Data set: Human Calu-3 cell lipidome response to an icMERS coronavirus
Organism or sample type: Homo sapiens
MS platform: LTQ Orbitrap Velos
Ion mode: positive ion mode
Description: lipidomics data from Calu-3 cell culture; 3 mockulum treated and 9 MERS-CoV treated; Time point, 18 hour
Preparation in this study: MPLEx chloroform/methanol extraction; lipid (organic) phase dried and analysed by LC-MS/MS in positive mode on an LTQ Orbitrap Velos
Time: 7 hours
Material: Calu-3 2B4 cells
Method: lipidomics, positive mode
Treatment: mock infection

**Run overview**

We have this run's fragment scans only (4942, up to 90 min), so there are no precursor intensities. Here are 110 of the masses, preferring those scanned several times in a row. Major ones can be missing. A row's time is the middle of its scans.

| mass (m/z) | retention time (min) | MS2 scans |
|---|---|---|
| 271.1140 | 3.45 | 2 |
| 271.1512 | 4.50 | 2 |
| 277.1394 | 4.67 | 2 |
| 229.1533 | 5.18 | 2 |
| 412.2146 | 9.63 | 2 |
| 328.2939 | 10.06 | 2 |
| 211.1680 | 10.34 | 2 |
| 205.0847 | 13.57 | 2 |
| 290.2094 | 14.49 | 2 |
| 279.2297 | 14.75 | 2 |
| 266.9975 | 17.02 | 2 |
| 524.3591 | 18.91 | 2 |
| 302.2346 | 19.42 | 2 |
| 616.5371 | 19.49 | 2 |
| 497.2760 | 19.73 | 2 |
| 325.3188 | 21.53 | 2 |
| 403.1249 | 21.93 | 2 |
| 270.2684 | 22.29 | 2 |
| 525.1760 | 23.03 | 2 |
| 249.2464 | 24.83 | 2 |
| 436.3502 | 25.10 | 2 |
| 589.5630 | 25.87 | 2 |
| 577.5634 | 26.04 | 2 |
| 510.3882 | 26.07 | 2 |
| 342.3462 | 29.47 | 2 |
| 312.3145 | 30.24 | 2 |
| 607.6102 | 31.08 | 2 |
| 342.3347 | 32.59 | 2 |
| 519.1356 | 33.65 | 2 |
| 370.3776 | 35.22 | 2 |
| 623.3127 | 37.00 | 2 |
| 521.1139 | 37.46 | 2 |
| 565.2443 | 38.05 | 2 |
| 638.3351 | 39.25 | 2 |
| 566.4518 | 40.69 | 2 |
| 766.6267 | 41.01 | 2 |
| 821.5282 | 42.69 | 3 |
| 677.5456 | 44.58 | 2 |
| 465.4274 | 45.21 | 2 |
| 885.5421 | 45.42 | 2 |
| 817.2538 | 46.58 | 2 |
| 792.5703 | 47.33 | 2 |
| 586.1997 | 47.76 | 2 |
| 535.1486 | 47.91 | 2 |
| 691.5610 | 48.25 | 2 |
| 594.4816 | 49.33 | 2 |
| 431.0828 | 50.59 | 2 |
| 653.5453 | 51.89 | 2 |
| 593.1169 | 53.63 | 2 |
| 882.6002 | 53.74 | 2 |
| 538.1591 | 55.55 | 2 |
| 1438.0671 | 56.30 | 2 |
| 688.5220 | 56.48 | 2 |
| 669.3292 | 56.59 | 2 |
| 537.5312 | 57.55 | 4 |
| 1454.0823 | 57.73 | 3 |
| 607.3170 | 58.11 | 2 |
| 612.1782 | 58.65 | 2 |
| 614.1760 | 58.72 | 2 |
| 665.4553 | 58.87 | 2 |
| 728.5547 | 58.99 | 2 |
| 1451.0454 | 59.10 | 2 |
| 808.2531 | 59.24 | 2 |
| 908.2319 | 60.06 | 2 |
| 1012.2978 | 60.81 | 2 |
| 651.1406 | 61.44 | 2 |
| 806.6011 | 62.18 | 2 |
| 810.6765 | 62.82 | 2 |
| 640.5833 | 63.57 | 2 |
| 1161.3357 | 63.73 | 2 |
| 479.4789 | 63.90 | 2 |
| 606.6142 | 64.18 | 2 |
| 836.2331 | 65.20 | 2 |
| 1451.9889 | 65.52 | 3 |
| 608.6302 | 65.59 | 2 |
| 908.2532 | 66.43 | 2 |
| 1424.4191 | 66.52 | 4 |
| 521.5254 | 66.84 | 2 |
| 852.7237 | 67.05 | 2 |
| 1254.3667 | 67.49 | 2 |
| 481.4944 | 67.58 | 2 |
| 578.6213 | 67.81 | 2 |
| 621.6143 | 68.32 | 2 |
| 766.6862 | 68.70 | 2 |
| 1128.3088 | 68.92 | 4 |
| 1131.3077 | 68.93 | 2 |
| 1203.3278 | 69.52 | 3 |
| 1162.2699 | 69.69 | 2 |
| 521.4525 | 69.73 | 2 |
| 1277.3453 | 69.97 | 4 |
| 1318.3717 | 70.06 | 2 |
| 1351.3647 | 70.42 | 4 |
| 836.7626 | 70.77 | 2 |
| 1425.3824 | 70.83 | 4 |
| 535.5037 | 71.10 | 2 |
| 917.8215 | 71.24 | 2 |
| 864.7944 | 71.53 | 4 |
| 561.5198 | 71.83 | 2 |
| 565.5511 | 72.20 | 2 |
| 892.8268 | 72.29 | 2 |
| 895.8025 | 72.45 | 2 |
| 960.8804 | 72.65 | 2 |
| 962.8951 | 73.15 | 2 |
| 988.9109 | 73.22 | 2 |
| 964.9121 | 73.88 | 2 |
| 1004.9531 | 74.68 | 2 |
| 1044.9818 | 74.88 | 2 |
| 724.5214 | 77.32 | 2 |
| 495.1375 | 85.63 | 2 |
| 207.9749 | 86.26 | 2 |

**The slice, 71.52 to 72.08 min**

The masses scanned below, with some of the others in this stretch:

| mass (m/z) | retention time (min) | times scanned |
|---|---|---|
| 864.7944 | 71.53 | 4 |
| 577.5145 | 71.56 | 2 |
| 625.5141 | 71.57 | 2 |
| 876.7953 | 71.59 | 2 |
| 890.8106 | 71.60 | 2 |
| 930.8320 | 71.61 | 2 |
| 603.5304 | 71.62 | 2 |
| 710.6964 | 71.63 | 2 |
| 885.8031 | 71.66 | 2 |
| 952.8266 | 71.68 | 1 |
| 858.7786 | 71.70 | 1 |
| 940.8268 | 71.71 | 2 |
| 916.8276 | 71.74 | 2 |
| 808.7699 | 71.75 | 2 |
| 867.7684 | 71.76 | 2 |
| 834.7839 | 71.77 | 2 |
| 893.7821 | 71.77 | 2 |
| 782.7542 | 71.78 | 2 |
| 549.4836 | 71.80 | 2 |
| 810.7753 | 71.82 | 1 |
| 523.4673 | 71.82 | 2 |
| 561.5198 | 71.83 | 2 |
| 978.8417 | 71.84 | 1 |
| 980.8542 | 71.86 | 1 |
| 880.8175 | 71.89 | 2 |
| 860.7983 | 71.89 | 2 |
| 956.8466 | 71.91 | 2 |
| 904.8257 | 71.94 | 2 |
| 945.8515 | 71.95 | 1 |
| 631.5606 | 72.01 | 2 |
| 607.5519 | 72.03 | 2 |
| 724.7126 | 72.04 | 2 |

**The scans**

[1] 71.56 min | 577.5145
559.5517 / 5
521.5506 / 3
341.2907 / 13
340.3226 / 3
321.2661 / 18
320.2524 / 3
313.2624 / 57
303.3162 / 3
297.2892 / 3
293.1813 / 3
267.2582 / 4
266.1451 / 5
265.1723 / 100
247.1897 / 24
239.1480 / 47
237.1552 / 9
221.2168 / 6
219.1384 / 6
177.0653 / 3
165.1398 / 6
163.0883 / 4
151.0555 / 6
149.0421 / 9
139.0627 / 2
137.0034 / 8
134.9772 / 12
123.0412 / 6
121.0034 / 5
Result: Composition C37H69O4+; not identified further. A better scan would help confirm this.

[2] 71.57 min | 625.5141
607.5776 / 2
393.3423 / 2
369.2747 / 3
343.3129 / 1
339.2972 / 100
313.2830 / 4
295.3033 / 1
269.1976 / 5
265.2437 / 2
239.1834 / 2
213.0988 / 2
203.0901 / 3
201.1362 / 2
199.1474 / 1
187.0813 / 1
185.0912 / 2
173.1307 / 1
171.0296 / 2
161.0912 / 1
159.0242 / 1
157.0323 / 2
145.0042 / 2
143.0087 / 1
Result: Composition C39H70NaO4+; not identified further. This ion alone may not settle the call. Some main peaks are unassigned, so the spectrum may be mixed.

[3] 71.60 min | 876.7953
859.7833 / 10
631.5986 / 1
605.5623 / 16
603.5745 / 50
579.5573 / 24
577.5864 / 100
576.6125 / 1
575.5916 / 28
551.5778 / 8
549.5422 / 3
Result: Composition C55H106NO6+; not identified further. A better scan would help confirm this.

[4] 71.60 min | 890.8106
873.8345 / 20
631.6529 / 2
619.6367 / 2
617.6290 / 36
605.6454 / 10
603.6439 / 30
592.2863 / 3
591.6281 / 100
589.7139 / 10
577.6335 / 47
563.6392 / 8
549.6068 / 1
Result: Composition C56H108NO6+; not identified further. Class: Glycerolipids. A better scan would help confirm this.
Peak assignments: 603.6439 = C42H83O+

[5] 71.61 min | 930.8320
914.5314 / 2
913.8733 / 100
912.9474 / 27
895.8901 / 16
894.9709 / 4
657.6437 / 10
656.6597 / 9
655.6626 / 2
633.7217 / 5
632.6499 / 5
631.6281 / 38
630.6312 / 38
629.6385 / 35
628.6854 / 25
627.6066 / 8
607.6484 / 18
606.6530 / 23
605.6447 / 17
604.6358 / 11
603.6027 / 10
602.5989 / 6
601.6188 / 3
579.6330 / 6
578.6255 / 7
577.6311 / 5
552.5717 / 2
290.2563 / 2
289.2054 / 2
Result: Composition C59H110NO6+; not identified further. The selected precursor is its M+2 isotope peak.

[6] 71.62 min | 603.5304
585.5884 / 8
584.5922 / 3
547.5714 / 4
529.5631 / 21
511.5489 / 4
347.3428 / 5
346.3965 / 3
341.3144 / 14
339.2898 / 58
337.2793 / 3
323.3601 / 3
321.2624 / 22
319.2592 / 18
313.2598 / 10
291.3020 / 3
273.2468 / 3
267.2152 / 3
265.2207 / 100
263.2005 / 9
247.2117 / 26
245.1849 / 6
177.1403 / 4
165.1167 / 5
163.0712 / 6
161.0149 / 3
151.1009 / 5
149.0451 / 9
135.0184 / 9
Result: Ion formula probably C39H71O4+.

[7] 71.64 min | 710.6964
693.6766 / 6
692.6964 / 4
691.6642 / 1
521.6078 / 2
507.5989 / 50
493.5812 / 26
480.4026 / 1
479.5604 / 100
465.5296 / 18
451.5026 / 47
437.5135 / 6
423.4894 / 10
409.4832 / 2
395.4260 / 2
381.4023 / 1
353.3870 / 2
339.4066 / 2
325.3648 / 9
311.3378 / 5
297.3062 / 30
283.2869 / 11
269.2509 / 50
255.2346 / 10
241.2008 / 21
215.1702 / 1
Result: Ion formula probably C45H92NO4+.

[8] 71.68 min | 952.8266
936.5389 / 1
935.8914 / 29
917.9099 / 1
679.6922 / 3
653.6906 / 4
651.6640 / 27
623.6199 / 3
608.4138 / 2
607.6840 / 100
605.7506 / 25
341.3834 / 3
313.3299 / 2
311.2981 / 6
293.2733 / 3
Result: Ion formula probably C61H110NO6+.

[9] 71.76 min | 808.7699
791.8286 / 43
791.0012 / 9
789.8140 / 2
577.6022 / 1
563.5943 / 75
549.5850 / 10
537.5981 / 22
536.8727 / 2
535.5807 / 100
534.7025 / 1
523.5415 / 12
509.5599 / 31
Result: Ion formula probably C51H102NO5+.

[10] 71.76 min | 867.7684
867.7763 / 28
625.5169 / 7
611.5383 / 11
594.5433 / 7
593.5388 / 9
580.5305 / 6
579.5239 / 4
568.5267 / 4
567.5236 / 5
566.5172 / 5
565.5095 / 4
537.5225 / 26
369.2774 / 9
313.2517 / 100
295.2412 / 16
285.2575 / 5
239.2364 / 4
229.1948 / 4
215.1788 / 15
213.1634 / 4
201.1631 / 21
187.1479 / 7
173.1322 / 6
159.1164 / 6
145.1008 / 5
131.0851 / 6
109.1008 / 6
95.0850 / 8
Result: Fragments with one fitting formula: 173.1322 C13H17+, 159.1164 C12H15+, 145.1008 C11H13+, 131.0851 C10H11+, 109.1008 C8H13+, 95.0850 C7H11+.

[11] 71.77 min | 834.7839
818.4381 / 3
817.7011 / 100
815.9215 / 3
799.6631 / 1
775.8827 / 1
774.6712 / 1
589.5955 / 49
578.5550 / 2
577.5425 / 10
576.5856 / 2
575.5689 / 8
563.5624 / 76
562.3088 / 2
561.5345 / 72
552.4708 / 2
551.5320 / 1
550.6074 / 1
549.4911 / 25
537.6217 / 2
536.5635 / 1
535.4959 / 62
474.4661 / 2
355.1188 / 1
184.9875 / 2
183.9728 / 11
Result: Ion formula probably C53H104NO5+. A better scan would help confirm this.

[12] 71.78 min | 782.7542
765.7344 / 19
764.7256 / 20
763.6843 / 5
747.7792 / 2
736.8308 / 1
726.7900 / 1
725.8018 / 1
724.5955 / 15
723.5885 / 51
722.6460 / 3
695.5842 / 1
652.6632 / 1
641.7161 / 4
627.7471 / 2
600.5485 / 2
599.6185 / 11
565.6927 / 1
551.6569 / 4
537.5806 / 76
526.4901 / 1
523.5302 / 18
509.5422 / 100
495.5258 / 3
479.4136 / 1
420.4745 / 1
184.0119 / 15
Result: Ion formula probably C49H100NO5+.

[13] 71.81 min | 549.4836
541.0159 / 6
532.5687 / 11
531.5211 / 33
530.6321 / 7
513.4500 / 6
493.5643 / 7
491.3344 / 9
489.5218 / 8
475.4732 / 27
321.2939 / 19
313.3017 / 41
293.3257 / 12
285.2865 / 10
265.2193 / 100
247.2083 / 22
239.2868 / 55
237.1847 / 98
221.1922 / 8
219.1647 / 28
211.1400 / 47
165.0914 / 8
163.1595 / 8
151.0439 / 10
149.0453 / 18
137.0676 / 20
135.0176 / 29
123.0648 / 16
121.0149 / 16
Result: Ion formula probably C35H65O4+.

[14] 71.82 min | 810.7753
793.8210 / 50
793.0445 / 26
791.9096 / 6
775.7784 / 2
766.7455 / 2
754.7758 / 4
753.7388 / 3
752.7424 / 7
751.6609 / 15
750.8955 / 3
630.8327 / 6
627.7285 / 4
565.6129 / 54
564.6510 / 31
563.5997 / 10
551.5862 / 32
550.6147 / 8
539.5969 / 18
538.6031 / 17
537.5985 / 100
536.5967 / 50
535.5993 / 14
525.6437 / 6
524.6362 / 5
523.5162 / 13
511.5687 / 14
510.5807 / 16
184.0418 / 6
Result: Ion formula probably C51H102NO5+. The selected precursor is its M+2 isotope peak.

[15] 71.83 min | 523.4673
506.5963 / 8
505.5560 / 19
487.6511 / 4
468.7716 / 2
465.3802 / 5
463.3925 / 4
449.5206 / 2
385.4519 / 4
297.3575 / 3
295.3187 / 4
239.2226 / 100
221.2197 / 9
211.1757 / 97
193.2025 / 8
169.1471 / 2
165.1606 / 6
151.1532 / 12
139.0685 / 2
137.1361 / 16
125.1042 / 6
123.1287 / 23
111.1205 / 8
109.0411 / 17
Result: Composition C33H63O4+; not identified further. A better scan would help confirm this.

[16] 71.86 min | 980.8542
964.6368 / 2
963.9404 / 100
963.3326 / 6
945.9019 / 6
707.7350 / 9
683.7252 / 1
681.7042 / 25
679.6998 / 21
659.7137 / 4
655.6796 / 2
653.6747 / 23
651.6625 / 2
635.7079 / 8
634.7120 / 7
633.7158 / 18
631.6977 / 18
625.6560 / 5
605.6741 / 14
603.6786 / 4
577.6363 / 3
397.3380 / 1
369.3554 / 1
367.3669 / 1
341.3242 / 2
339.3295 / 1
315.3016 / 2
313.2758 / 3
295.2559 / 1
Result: Ion formula probably C63H114NO6+. A better scan would help confirm this.

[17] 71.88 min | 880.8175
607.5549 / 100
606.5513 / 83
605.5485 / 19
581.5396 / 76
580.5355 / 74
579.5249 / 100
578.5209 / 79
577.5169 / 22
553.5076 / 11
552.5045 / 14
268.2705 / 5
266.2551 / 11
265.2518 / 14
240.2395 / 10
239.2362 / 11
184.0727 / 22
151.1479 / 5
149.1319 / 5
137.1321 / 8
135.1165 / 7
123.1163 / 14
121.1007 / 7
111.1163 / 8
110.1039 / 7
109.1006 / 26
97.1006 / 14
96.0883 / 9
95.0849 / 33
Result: Ion formula probably C55H108NO6+. The selected precursor is its M+2 isotope peak.

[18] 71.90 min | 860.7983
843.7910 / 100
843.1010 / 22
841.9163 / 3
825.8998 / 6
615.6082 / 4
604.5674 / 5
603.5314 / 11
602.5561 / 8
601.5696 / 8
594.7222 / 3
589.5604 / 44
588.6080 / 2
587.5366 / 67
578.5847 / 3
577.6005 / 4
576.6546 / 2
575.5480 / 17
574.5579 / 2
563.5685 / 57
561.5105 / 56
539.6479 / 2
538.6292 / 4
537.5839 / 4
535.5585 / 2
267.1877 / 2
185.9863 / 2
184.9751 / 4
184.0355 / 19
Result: Ion formula probably C55H106NO5+. A better scan would help confirm this.

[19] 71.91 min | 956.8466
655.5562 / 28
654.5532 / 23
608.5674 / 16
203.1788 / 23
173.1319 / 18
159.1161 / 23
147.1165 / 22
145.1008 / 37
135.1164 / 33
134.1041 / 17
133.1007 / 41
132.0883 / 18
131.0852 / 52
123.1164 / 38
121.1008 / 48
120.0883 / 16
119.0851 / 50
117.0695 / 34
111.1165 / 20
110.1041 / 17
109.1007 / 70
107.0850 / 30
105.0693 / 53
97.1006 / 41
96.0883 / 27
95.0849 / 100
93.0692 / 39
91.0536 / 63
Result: Ion formula probably C61H112NO6+.

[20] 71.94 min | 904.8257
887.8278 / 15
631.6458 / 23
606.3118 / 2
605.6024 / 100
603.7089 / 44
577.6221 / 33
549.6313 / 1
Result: Composition C57H110NO6+; not identified further. A better scan would help confirm this.

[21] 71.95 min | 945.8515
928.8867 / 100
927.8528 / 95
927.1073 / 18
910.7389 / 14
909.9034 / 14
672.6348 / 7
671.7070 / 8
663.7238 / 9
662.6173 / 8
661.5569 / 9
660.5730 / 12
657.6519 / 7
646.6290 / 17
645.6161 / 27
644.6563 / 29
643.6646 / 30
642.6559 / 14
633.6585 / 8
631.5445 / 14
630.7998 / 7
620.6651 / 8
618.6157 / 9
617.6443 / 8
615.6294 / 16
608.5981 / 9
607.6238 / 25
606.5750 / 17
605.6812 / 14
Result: Composition C59H113N2O6+; not identified further. This ion alone may not settle the call.

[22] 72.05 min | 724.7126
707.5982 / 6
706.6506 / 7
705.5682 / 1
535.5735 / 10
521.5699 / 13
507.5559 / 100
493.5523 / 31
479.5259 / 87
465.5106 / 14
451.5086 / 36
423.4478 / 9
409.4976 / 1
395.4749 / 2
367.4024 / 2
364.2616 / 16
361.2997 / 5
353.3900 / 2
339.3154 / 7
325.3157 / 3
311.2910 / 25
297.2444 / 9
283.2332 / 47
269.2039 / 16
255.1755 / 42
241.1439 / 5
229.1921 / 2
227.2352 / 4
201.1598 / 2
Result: Ion formula probably C46H94NO4+. A better scan would help confirm this.

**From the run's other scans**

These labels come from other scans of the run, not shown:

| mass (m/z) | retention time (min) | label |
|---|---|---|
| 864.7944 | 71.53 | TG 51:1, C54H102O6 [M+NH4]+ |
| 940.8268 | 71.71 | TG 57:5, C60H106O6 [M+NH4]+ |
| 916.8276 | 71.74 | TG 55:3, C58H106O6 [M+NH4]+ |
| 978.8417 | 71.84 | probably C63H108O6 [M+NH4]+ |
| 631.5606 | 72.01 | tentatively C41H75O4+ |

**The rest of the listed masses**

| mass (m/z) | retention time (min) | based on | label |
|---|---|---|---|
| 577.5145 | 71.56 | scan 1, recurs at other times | probably C37H69O4+ (perhaps background, or a peak's tail) |
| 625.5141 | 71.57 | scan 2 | probably C39H70NaO4+ (the spectrum may be mixed) |
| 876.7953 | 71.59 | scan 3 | probably C55H106NO6+ |
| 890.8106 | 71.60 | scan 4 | probably C56H108NO6+ |
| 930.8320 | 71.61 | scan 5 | perhaps an isotope peak of C59H110NO6+ |
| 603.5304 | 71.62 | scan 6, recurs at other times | tentatively C39H71O4+ (perhaps background, or a peak's tail) |
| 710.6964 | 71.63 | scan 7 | tentatively C45H92NO4+ |
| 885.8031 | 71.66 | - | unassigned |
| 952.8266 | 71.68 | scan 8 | tentatively C61H110NO6+ |
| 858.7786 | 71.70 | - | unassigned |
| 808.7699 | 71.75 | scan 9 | tentatively C51H102NO5+ |
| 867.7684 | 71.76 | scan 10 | unassigned |
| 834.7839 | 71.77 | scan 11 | tentatively C53H104NO5+ |
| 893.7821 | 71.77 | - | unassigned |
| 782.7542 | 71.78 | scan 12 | tentatively C49H100NO5+ |
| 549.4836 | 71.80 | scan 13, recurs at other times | tentatively C35H65O4+ (perhaps background, or a peak's tail) |
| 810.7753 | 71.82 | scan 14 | perhaps an isotope peak of C51H102NO5+ |
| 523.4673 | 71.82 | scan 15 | probably C33H63O4+ |
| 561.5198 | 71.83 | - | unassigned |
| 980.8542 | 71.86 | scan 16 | tentatively C63H114NO6+ |
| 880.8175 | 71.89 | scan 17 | perhaps an isotope peak of C55H108NO6+ |
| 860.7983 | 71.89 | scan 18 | tentatively C55H106NO5+ |
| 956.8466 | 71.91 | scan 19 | perhaps an isotope peak of C61H112NO6+ |
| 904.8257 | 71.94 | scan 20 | probably C57H110NO6+ |
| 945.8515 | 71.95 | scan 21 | probably C59H113N2O6+ |
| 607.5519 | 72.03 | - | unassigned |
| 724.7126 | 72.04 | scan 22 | tentatively C46H94NO4+ |